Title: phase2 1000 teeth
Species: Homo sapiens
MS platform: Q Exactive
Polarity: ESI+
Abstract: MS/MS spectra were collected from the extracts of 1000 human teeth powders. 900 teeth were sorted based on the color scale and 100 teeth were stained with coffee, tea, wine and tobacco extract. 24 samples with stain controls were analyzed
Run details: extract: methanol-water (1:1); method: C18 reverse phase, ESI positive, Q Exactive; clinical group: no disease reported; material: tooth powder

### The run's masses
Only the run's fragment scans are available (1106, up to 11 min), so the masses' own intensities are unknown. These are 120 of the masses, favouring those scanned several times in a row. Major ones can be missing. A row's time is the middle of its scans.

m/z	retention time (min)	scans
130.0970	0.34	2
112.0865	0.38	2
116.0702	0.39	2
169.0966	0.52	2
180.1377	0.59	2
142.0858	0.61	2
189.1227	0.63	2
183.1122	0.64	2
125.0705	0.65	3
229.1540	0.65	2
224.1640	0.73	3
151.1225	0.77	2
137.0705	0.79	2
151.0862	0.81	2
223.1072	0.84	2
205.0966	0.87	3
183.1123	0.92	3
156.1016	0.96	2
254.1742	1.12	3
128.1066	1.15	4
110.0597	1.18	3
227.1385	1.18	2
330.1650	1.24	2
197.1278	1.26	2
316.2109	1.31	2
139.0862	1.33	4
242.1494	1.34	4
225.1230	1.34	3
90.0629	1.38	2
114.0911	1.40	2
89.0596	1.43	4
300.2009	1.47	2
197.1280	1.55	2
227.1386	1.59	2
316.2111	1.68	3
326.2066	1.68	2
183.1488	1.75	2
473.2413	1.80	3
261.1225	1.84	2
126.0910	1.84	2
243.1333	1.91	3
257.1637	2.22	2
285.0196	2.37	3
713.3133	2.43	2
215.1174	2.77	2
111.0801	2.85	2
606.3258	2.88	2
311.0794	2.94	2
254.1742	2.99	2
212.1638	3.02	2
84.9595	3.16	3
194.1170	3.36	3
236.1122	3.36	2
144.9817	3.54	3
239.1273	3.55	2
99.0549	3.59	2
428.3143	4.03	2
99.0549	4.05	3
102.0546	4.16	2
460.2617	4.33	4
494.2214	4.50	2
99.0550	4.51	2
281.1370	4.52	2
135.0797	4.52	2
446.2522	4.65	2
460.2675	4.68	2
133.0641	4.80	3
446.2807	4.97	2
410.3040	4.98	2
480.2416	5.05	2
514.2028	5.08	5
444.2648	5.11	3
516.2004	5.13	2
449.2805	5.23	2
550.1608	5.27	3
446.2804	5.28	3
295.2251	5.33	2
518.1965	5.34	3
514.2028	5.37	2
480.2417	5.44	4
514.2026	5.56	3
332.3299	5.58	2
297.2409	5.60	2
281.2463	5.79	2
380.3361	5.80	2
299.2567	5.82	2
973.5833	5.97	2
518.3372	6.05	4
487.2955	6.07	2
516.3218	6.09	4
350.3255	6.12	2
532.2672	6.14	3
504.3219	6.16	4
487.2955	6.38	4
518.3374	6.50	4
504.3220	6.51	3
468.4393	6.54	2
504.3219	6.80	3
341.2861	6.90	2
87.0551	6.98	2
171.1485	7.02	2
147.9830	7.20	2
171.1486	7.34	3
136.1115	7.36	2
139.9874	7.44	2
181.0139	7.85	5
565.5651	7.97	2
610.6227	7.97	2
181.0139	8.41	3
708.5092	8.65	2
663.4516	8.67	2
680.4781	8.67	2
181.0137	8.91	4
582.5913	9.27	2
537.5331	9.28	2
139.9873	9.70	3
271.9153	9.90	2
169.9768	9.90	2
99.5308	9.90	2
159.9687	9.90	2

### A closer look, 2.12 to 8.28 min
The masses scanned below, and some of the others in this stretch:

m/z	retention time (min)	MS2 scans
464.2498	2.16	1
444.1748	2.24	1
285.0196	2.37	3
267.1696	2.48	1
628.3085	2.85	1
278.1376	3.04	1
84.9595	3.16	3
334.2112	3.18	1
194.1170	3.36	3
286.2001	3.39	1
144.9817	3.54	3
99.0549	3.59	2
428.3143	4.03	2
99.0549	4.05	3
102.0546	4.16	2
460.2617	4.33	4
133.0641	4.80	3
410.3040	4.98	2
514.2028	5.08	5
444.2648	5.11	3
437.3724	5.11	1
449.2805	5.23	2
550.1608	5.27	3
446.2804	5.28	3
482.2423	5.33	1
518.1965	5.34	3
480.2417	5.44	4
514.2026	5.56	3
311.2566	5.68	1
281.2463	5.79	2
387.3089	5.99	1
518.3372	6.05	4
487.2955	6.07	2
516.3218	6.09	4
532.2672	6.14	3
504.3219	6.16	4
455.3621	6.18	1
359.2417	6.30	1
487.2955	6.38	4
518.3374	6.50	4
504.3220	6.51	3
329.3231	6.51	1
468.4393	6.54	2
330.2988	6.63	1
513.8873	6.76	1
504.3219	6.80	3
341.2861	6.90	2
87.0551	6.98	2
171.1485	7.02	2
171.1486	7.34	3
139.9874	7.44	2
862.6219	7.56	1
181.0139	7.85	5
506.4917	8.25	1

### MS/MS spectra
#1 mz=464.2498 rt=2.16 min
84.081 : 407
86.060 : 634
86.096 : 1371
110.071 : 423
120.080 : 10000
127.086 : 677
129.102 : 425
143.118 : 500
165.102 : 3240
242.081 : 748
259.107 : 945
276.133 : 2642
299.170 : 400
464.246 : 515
C22H34N5O6+; most likely C22H33N5O6 as [M+H]+. No structure assigned. Confidence 0.99. Class: Polypeptides.
Assigned peaks:
  84.081: C5H10N+
  86.060: C4H8NO+
  86.096: C5H12N+
  110.071: C5H8N3+
  120.080: C8H10N+
  127.086: C6H11N2O+
  129.102: C6H13N2O+
  143.118: C7H15N2O+
  165.102: C9H13N2O+
  242.081: C14H12NO3+
  259.107: C14H15N2O3+
  276.133: C14H18N3O3+ loss of C8H16N2O3
  464.246: C22H34N5O6+ (precursor)

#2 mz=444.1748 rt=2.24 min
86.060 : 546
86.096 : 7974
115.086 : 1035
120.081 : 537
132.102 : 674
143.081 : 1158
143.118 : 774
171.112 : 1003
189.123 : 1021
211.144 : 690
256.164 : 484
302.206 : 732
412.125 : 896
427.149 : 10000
Tentative composition C22H26N3O7+. Confidence 0.53.
Assigned peaks:
  86.060: C4H8NO+
  86.096: C5H12N+
  115.086: C5H11N2O+
  120.081: C8H10N+
  132.102: C6H14NO2+
  143.081: C6H11N2O2+
  143.118: C7H15N2O+
  171.112: C8H15N2O2+
  189.123: C8H17N2O3+
  211.144: C11H19N2O2+
  427.149: C22H23N2O7+ loss of NH3

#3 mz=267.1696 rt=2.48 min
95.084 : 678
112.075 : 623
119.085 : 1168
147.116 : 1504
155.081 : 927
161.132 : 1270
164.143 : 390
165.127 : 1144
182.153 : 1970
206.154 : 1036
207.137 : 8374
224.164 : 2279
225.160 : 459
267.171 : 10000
Composition C14H23N2O3+; not identified further. Confidence 1.00. Class: Diazines.
Assigned peaks:
  112.075: C6H10NO+ loss of C8H13NO2
  119.085: C9H11+ loss of C5H12N2O3
  147.116: C11H15+ loss of C3H8N2O3
  155.081: C7H11N2O2+ loss of C7H12O
  161.132: C12H17+ loss of C2H6N2O3
  164.143: C11H18N+ loss of C3H5NO3
  165.127: C11H17O+ loss of C3H6N2O2
  182.153: C11H20NO+ loss of C3H3NO2
  206.154: C13H20NO+ loss of CH3NO2
  207.137: C13H19O2+ loss of CH4N2O
  224.164: C13H22NO2+ loss of HNCO
  225.160: C12H21N2O2+ loss of C2H2O
  267.171: C14H23N2O3+ (precursor)

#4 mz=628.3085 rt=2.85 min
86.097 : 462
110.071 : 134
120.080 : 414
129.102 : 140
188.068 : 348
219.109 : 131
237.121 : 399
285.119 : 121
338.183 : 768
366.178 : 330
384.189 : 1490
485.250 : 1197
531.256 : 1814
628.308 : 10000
C33H43N5NaO6+; most likely C33H43N5O6 as [M+Na]+. No structure assigned. Confidence 0.97.
Possible structures for C33H43N5O6 [M+Na]+ (probability):
  CC(C)C(N)C(=O)N1CCCC1C(=O)NC(Cc1ccccc1)C(=O)NC(Cc1ccccc1)C(=O)N1CCCC1C(=O)O (in silico) (15%)
  CC=C(NC(=O)C(N)C(C)CC)C(=O)NC(Cc1ccccc1)C(=O)NC(Cc1ccccc1)C(=O)N1CCCC1C(=O)O (in silico) (3%)
  something else (82%)
Assigned peaks:
  86.097: C5H12N+
  110.071: C5H8N3+
  120.080: C8H10N+
  129.102: C6H13N2O+
  188.068: C9H11NNaO2+
  219.109: C10H16N2NaO2+
  237.121: C10H18N2NaO3+
  285.119: C11H17N4O5+
  338.183: C18H25N3NaO2+
  366.178: C19H25N3NaO3+
  384.189: C19H27N3NaO4+
  485.250: C27H34N4NaO3+ loss of C6H9NO3
  531.256: C28H36N4NaO5+ loss of C5H7NO
  628.308: C33H43N5NaO6+ (precursor)

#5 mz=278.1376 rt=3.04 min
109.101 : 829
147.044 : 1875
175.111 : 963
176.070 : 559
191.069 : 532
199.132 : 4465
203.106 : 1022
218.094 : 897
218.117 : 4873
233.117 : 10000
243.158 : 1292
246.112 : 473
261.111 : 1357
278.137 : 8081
Composition C15H20NO4+; not identified further. Confidence 0.95.
Assigned peaks:
  109.101: C8H13+ loss of C7H7NO4
  147.044: C9H7O2+ loss of C6H13NO2
  175.111: C12H15O+ loss of C3H5NO3
  176.070: C10H10NO2+ loss of C5H10O2
  191.069: C11H11O3+ loss of C4H9NO
  203.106: C13H15O2+ loss of C2H5NO2
  218.117: C13H16NO2+ loss of C2H4O2
  233.117: C14H17O3+ loss of CH3NO
  246.112: C14H16NO3+ loss of CH4O
  261.111: C15H17O4+ loss of NH3
  278.137: C15H20NO4+ (precursor)

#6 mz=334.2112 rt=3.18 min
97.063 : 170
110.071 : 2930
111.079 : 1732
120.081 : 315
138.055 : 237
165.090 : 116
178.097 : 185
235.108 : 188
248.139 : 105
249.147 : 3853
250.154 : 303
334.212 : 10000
Formula only (level 4): C18H27N3O3, [M+H]+.
Assigned peaks:
  110.071: C5H8N3+
  120.081: C8H10N+
  138.055: C7H8NO2+ loss of C11H20N2O
  178.097: C9H12N3O+ loss of C9H16O2
  235.108: C12H15N2O3+ loss of C6H13N
  249.147: C13H19N3O2+•
  250.154: C13H20N3O2+ loss of C5H8O
  334.212: C18H28N3O3+ (precursor)

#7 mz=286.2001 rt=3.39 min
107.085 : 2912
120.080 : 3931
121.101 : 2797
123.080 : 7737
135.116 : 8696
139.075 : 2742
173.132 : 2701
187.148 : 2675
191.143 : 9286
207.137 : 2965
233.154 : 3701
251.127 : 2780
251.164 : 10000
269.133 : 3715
Composition C15H28NO4+; not identified further. Confidence 0.99.
Assigned peaks:
  107.085: C8H11+ loss of C7H17NO4
  121.101: C9H13+ loss of C6H15NO4
  123.080: C8H11O+ loss of C7H17NO3
  135.116: C10H15+ loss of C5H13NO4
  139.075: C8H11O2+ loss of C7H17NO2
  173.132: C13H17+
  187.148: C14H19+
  191.143: C13H19O+
  207.137: C13H19O2+
  233.154: C15H21O2+ loss of 2 H2O + NH3
  251.164: C15H23O3+ loss of H2O + NH3

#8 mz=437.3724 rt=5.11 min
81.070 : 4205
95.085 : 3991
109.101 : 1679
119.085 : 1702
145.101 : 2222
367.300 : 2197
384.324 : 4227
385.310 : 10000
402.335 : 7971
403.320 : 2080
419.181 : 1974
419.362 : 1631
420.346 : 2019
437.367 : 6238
Losses from the precursor: NH3 to 420.346, H2O to 419.362, H2O + NH3 to 402.335. Tentative formulas, best first: C26H49N2O3+, score 0.94. The first would be C26H48N2O3 as [M+H]+. Under C26H49N2O3+: fragment formulas: 420.346 C26H46NO3+, 419.362 C26H47N2O2+, 402.335 C26H44NO2+, 384.324 C26H42NO+, 145.101 C11H13+, 119.085 C9H11+, 109.101 C8H13+, 95.085 C7H11+, 81.070 C6H9+. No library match.

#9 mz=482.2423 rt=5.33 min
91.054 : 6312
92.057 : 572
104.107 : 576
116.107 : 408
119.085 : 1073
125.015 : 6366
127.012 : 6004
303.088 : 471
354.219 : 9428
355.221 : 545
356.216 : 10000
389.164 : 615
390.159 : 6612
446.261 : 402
Low-mass fragments fit 119.085 C9H11+, 104.107 C5H14NO+, 91.054 C7H7+. Commonly read as 91.054 (benzyl or tropylium), though other structures fit. Formula: undetermined. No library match.

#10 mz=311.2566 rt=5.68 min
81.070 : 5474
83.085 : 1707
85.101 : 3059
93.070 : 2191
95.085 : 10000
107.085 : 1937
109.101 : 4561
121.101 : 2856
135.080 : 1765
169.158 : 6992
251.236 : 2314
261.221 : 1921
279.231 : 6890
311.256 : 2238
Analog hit: 8-hydroxy-8-(3-octyloxiran-2-yl)octanoic acid | CCCCCCCCC1OC1C(O)CCCCCCC(=O)O | [M+H-H2O]+ | delta +14.0157 | +CH2. Ion formula C19H35O3+. The formula is firmer than the structure.
Assigned peaks:
  81.070: C6H9+
  83.085: C6H11+
  85.101: C6H13+
  93.070: C7H9+
  95.085: C7H11+
  107.085: C8H11+
  109.101: C8H13+
  121.101: C9H13+ loss of C10H22O3
  169.158: C11H21O+ loss of C8H14O2
  251.236: C17H31O+ loss of C2H4O2
  261.221: C18H29O+
  279.231: C18H31O2+ loss of CH4O
  311.256: C19H35O3+ (precursor)

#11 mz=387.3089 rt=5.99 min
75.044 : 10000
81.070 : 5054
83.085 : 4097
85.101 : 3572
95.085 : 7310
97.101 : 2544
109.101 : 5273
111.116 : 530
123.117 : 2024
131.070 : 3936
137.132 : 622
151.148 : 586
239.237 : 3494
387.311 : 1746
Composition C22H43O5+; not identified further. Confidence 0.96.
Assigned peaks:
  75.044: C3H7O2+
  81.070: C6H9+
  83.085: C6H11+
  85.101: C6H13+
  95.085: C7H11+
  97.101: C7H13+
  109.101: C8H13+
  111.116: C8H15+
  123.117: C9H15+
  131.070: C6H11O3+
  137.132: C10H17+
  151.148: C11H19+
  239.237: C16H31O+ loss of C6H12O4
  387.311: C22H43O5+ (precursor)

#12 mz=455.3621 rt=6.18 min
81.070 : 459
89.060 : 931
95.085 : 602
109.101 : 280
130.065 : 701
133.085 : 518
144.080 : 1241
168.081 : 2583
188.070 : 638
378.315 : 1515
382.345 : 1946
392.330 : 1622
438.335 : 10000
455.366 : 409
C29H47N2O2+; most likely C29H46N2O2 as [M+H]+. No structure assigned. Confidence 0.93.
Possible structures for C29H46N2O2 [M+H]+ (probability):
  CCCCCCCCCCCCCCCCCC1NC(C(=O)O)Cc2c1[nH]c1ccccc21 (in silico) (20%)
  something else (80%)
Assigned peaks:
  81.070: C6H9+
  95.085: C7H11+
  130.065: C9H8N+
  144.080: C10H10N+
  168.081: C12H10N+
  188.070: C11H10NO2+
  378.315: C27H40N+ loss of C2H7NO2
  382.345: C27H44N+ loss of C2H3NO2
  392.330: C28H42N+ loss of CH5NO2
  438.335: C29H44NO2+ loss of NH3
  455.366: C29H47N2O2+ (precursor)

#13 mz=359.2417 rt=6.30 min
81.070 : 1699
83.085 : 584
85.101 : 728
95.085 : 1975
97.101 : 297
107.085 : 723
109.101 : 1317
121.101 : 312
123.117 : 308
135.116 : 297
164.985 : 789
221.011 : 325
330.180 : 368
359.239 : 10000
Tentative formulas, best first: C19H35O6+, score 0.65. The first would be C19H34O6 as [M+H]+. Under C19H35O6+: fragment formulas: 135.116 C10H15+, 123.117 C9H15+, 121.101 C9H13+, 109.101 C8H13+, 107.085 C8H11+, 97.101 C7H13+, 95.085 C7H11+, 85.101 C6H13+, 83.085 C6H11+, 81.070 C6H9+. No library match.

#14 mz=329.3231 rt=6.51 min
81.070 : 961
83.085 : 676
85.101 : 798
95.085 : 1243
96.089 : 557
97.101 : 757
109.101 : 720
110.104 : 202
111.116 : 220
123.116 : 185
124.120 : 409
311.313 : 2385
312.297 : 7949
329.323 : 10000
Composition C20H42NO2+; not identified further. The selected precursor is its M+1 isotope peak.

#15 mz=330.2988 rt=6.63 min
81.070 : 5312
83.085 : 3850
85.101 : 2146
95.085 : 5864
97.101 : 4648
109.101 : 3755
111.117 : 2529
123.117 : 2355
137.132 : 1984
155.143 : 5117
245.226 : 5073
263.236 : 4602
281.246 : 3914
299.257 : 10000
Composition C19H40NO3+; not identified further. Confidence 0.98.
Assigned peaks:
  81.070: C6H9+
  83.085: C6H11+
  85.101: C6H13+
  95.085: C7H11+
  97.101: C7H13+
  109.101: C8H13+
  111.117: C8H15+
  123.117: C9H15+
  137.132: C10H17+
  155.143: C10H19O+ loss of C9H21NO2
  245.226: C18H29+
  263.236: C18H31O+
  281.246: C18H33O2+
  299.257: C18H35O3+ loss of CH5N

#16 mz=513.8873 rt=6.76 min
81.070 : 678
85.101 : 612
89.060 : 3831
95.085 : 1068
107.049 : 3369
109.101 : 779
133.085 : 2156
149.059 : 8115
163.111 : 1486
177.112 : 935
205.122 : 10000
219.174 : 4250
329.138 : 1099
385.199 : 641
Low-mass fragments fit 163.111 C11H15O+, 133.085 C6H13O3+, 109.101 C8H13+, 107.049 C7H7O+, 95.085 C7H11+, 89.060 C4H9O2+, 85.101 C6H13+, 81.070 C6H9+. Commonly read as 133.085 (polyethylene glycol unit), 89.060 (polyethylene glycol unit), though other structures fit. Formula: undetermined. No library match.

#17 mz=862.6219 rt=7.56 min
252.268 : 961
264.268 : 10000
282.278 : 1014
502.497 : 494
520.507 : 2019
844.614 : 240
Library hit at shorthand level: Hex2Cer 18:1;O2/16:0 | C46H87NO13 | [M+H]+. Compound class: dihexosylceramide.
Assigned peaks:
  252.268: C17H34N+
  264.268: C18H34N+
  282.278: C18H36NO+
  502.497: C34H64NO+
  520.507: C34H66NO2+
  844.614: C46H86NO12+ loss of H2O

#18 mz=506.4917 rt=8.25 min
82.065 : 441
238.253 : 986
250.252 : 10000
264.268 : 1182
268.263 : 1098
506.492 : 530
C33H64NO2+; most likely C33H65NO3 as [M+H-H2O]+. No structure assigned. Confidence 0.99. Class: Sphingolipids.
Assigned peaks:
  82.065: C5H8N+
  238.253: C16H32N+
  250.252: C17H32N+
  264.268: C18H34N+
  268.263: C17H34NO+
  506.492: C33H64NO2+ (precursor)

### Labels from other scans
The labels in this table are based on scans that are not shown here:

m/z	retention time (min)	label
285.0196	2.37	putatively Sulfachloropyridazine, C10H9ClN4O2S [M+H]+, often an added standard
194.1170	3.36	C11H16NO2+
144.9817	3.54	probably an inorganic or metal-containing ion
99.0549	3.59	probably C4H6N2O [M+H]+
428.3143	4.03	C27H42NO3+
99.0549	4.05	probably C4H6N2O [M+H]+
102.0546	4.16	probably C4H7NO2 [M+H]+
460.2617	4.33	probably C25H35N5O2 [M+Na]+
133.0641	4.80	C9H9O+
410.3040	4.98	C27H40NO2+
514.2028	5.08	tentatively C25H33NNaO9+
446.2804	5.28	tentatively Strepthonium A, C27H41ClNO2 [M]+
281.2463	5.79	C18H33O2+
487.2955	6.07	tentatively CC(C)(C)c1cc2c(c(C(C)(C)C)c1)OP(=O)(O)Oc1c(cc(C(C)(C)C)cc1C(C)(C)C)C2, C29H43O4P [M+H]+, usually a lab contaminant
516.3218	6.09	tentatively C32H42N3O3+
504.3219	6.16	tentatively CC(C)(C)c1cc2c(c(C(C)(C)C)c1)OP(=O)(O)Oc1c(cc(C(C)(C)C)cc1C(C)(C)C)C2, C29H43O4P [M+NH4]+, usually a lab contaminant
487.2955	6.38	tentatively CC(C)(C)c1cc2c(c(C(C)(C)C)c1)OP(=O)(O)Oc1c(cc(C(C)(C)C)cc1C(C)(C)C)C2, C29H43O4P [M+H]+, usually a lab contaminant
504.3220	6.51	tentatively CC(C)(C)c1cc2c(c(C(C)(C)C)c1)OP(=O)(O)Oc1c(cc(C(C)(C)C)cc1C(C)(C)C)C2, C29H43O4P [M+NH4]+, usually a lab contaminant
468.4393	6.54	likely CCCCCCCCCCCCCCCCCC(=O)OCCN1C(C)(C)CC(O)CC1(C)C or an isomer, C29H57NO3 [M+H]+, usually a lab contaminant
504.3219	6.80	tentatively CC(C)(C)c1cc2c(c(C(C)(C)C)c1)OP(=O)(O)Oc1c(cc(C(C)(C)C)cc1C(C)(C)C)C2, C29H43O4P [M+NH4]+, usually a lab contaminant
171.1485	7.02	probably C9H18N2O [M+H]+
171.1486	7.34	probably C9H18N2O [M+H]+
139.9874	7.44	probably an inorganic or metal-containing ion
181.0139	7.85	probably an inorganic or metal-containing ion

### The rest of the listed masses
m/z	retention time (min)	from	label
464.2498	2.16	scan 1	probably C22H33N5O6 [M+H]+
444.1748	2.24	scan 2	tentatively C22H26N3O7+
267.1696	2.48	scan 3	C14H23N2O3+
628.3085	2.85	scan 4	probably C33H43N5O6 [M+Na]+
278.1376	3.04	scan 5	C15H20NO4+
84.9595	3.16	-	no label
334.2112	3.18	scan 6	probably C18H27N3O3 [M+H]+
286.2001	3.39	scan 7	C15H28NO4+
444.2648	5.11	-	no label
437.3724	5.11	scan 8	no label
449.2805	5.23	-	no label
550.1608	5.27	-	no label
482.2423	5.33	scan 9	no label
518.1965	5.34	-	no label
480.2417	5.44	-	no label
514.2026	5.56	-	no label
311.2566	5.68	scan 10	C19H35O3+
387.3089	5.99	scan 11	C22H43O5+
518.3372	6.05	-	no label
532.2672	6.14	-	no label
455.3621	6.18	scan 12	probably C29H46N2O2 [M+H]+
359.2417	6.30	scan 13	no label
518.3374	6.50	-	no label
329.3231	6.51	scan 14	perhaps an isotope peak of C20H42NO2+
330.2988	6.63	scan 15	C19H40NO3+
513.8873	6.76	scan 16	no label
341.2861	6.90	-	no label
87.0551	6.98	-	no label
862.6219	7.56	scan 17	putatively Hex2Cer 18:1;O2/16:0, C46H87NO13 [M+H]+
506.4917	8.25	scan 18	probably C33H65NO3 [M+H-H2O]+